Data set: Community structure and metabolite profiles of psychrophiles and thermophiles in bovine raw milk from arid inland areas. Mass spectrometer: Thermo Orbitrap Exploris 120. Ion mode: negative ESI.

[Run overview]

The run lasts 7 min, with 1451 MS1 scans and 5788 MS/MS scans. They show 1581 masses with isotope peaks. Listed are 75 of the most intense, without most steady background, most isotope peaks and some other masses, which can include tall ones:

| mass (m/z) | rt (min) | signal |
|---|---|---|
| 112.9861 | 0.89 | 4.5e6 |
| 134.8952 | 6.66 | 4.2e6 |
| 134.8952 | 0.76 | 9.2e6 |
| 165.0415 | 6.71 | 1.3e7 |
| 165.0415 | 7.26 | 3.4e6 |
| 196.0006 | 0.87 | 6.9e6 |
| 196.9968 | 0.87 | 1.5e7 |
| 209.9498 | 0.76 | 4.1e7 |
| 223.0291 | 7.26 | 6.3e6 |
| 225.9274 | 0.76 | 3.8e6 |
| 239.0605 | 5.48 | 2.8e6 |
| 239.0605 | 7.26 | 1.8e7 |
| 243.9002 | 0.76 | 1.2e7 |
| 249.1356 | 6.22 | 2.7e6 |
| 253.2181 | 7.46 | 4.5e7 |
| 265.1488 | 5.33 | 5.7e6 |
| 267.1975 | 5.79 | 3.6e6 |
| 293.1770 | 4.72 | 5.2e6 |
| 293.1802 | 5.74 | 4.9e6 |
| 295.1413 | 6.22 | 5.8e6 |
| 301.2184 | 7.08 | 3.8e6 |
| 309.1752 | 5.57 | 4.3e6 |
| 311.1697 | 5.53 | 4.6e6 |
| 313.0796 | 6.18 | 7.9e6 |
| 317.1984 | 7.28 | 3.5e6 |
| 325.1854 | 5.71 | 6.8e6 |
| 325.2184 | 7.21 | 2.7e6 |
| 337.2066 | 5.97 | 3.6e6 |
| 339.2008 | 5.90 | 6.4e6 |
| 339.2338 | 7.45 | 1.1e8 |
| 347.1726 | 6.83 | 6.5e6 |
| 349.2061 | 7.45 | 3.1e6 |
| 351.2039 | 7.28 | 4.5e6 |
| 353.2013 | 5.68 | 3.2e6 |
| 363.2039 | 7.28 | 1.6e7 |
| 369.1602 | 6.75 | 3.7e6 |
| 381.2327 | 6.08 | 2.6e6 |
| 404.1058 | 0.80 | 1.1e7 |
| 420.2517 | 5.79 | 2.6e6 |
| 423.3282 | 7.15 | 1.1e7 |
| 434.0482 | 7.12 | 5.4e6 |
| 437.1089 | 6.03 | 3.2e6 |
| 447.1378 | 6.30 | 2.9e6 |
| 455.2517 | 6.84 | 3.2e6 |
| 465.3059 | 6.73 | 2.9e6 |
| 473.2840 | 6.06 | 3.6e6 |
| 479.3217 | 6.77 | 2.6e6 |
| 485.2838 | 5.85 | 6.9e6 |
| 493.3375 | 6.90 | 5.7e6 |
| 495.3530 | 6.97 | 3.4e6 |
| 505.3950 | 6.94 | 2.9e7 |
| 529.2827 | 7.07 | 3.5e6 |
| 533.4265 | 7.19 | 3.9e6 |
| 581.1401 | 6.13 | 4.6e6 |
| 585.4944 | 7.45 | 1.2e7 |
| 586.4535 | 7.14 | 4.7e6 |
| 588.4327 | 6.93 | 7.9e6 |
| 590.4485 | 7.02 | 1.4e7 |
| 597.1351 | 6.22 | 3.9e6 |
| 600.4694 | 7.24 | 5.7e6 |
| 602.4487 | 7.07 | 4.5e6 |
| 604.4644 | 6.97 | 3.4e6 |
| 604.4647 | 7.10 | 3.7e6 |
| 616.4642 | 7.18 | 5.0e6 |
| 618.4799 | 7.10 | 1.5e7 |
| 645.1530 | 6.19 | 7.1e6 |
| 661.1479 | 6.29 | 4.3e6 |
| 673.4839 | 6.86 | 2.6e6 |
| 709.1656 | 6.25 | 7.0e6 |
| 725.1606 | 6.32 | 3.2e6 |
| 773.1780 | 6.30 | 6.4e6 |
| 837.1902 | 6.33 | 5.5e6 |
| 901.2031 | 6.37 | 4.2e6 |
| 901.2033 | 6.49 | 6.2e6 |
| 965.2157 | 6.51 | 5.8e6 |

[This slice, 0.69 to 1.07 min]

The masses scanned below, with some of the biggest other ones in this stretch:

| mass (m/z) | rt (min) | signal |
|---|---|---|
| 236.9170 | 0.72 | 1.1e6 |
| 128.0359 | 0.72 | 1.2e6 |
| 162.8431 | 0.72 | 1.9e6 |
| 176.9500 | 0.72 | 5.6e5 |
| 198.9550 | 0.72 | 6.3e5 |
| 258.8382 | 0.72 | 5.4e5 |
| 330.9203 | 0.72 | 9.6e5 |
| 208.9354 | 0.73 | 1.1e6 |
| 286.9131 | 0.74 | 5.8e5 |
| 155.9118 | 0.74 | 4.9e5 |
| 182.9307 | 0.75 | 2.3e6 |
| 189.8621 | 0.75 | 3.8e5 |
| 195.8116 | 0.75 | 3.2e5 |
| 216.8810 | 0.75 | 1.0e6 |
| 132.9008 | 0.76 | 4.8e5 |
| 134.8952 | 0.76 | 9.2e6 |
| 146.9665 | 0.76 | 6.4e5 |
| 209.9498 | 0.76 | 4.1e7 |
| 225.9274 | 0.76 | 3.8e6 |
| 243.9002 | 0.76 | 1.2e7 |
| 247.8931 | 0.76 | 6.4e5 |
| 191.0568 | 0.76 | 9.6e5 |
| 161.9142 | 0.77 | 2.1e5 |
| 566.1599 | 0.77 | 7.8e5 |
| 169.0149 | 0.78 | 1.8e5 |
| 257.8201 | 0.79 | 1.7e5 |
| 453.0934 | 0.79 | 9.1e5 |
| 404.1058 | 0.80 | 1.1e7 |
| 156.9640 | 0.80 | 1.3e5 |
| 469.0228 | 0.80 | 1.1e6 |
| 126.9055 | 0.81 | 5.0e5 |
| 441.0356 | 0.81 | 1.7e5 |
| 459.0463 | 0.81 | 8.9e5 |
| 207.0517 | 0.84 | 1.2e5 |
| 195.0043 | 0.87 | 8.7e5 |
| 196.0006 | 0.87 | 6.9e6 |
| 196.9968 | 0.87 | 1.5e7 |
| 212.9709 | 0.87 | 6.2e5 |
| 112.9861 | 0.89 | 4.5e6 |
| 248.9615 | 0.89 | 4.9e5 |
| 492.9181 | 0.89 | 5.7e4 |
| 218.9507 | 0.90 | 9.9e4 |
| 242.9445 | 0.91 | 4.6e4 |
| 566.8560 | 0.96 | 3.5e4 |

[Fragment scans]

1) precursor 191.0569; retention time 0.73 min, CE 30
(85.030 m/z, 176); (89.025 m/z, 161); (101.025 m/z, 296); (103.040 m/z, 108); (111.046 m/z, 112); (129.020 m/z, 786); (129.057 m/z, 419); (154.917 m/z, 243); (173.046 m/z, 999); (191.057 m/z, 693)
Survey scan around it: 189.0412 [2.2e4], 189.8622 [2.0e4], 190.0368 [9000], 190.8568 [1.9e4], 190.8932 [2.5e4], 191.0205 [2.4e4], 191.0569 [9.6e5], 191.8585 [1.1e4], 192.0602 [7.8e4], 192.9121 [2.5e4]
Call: Ion formula C7H11O6-; adduct and structure open. Confidence 1.00.
Assigned peaks: 191.057: C7H11O6- precursor; 173.046: C7H9O5- (H2O lost); 129.057: C6H9O3- (CH2O3 lost); 129.020: C5H5O4- (C2H6O2 lost); 111.046: C6H7O2- (CH4O4 lost); 103.040: C4H7O3- (C3H4O3 lost); 101.025: C4H5O3- (C3H6O3 lost); 89.025: C3H5O3-; 85.030: C4H5O2-

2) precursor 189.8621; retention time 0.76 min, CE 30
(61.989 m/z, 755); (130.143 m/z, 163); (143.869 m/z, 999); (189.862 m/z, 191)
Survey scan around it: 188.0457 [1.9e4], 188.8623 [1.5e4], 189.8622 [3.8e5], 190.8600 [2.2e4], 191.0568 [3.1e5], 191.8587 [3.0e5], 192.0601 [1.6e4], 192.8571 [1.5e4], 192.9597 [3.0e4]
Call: Likely inorganic or metal-containing ion. This scan alone may not settle the call. Confidence 0.77.

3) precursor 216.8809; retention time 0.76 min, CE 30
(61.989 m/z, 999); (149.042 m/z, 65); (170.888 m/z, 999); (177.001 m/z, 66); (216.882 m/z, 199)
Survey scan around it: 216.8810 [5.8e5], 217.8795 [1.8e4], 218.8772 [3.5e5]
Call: Likely inorganic or metal-containing ion. Confidence 0.80.

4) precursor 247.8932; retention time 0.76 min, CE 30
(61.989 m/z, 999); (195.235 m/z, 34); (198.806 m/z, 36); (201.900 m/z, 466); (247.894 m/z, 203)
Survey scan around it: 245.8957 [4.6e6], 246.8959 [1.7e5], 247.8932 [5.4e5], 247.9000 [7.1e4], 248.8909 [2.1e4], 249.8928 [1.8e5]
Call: Likely inorganic or metal-containing ion. This scan alone may not settle the call. Confidence 0.78.

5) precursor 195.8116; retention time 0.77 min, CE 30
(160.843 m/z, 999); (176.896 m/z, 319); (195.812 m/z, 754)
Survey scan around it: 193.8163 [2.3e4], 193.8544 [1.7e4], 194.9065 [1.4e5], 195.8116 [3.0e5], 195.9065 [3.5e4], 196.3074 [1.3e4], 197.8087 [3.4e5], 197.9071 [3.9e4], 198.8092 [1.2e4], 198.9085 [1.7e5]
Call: Likely inorganic or metal-containing ion. Confidence 0.80.

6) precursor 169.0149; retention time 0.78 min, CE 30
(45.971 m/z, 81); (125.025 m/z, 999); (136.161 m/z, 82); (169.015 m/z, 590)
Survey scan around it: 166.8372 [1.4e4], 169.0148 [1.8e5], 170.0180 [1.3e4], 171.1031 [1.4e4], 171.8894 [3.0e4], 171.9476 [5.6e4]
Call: Likely formula C7H6O5 ([M-H]-, ion C7H5O5-). Confidence 0.96.
Possible structures for C7H6O5 [M-H]- (probability): 0.15 Phloroglucinol carboxylic acid, O=C(O)c1c(O)cc(O)cc1O; 0.13 Gallic acid, O=C(O)c1cc(O)c(O)c(O)c1; 0.03 5-hydroxy-2-methyl-4-oxopyran-3-carboxylic acid, Cc1occ(O)c(=O)c1C(=O)O; 0.69 other
Assigned peaks: 169.015: C7H5O5- precursor; 125.025: C6H5O3- (CO2 lost)

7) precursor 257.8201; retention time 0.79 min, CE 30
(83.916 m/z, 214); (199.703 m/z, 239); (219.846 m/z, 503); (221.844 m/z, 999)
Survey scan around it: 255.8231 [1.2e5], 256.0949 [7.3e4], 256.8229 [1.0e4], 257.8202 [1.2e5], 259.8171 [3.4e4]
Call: Likely inorganic or metal-containing ion. This scan alone may not settle the call. Confidence 0.78.

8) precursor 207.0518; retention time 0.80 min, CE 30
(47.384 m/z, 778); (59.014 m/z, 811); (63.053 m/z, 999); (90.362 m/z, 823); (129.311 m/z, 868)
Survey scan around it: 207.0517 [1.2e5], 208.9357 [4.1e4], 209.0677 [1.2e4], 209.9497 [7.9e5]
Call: Ion formula C7H11O7-; adduct and structure open. This scan alone may not settle the call. Some main peaks are unassigned, so the spectrum may be mixed.

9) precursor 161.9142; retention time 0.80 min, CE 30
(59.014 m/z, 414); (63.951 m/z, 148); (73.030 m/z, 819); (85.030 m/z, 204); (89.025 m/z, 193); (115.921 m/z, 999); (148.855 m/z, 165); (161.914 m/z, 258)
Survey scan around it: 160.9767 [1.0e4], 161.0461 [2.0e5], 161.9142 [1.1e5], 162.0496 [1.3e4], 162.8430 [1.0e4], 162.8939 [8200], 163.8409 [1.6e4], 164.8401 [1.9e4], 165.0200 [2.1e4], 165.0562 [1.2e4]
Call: Likely inorganic or metal-containing ion. This scan alone may not settle the call. Confidence 0.78.

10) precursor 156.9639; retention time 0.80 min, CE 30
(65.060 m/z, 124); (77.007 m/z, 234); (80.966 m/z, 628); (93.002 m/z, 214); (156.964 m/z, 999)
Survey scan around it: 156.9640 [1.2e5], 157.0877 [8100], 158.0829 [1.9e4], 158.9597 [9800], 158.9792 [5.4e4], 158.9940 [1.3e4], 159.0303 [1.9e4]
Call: Tentatively 1-hydroxy-2-sulfosulfanylethane, O=S(=O)(O)SCCO (C2H6O4S2, [M-H]-). Confidence 0.66. Likely class: Organic sulfuric acids and derivatives.
Possible structures for C2H6O4S2 [M-H]- (probability): 0.66 1-hydroxy-2-sulfosulfanylethane, O=S(=O)(O)SCCO; 0.06 sulfosulfanyloxyethane, CCOSS(=O)(=O)O; 0.28 other
Assigned peaks: 156.964: C2H5O4S2- precursor; 93.002: C2H5O2S- (O2S lost); 80.966: HO3S- (C2H4OS lost); 77.007: C2H5OS- (SO3 lost)

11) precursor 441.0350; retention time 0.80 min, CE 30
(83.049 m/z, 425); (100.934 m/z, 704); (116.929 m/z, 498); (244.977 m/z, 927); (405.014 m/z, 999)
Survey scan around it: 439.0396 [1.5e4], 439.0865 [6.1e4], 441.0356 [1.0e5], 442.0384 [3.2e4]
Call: Likely inorganic or metal-containing ion. Confidence 0.80.

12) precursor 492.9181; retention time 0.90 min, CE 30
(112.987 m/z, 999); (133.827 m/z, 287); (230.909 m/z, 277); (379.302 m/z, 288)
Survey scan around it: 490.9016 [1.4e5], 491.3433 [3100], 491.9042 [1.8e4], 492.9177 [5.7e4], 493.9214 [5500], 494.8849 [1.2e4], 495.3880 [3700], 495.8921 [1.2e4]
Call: Likely inorganic or metal-containing ion. Confidence 0.65.

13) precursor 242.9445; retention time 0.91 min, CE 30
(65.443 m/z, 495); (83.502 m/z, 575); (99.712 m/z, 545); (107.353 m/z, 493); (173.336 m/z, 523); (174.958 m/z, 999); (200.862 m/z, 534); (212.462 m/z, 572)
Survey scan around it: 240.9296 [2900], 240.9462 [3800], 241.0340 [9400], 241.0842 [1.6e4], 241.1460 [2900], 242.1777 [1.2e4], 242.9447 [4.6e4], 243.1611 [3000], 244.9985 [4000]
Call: Best ion formula, uncertain: C2H6NaO8P2-. Another ion of the same compound would help confirm this. Some main peaks are unassigned, so the spectrum may be mixed.

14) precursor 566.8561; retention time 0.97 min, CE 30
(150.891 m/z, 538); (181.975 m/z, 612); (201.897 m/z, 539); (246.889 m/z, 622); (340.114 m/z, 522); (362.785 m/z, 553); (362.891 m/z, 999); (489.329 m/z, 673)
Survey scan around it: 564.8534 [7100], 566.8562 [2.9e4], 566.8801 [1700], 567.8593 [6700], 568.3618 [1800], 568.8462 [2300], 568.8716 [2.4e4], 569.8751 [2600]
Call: Likely inorganic or metal-containing ion. Confidence 0.65.

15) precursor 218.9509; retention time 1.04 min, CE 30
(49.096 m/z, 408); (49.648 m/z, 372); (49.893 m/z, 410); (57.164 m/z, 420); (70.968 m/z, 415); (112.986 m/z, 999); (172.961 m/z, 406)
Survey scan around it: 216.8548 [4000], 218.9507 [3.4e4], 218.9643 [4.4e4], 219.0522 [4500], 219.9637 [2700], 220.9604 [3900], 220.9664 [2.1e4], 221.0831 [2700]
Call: Likely inorganic or metal-containing ion. This scan alone may not settle the call. Confidence 0.78. The spectrum may be mixed.

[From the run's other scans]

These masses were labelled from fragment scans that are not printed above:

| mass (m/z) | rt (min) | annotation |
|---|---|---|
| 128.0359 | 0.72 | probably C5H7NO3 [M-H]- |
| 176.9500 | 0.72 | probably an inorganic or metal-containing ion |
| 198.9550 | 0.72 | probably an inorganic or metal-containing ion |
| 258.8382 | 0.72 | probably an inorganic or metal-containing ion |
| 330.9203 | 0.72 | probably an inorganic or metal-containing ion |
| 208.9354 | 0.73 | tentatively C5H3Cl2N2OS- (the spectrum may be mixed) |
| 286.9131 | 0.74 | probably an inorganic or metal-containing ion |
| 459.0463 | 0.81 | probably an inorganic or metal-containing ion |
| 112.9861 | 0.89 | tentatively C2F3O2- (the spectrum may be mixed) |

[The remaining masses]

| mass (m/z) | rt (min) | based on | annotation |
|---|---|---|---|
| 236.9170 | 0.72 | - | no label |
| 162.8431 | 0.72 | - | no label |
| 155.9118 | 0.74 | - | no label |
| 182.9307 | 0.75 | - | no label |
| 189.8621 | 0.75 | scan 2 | probably an inorganic or metal-containing ion |
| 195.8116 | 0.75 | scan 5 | probably an inorganic or metal-containing ion |
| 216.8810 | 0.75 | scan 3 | probably an inorganic or metal-containing ion |
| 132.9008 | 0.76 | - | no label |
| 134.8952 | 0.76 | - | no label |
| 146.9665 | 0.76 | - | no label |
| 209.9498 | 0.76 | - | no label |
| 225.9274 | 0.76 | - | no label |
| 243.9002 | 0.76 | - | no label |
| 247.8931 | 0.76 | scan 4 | probably an inorganic or metal-containing ion |
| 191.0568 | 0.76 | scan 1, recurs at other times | C7H11O6- (perhaps background, or a peak's tail) |
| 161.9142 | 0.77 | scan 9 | probably an inorganic or metal-containing ion |
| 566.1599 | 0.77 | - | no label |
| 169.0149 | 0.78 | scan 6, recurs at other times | probably C7H6O5 [M-H]- (perhaps background, or a peak's tail) |
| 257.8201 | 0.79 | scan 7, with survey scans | probably an isotope peak of 255.8231 |
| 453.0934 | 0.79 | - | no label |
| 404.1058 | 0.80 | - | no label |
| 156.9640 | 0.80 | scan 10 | tentatively 1-hydroxy-2-sulfosulfanylethane, C2H6O4S2 [M-H]- |
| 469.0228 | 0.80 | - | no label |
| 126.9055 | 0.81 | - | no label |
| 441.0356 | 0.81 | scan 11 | probably an inorganic or metal-containing ion |
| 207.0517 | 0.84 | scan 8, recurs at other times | probably C7H11O7- (the spectrum may be mixed) (perhaps background, or a peak's tail) |
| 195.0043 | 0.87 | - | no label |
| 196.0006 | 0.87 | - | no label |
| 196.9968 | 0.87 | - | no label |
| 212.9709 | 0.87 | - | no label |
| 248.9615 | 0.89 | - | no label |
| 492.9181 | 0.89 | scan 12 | probably an inorganic or metal-containing ion |
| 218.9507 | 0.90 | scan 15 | probably an inorganic or metal-containing ion |
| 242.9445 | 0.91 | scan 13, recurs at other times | tentatively C2H6NaO8P2- (the spectrum may be mixed) (perhaps background, or a peak's tail) |
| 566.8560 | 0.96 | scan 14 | probably an inorganic or metal-containing ion |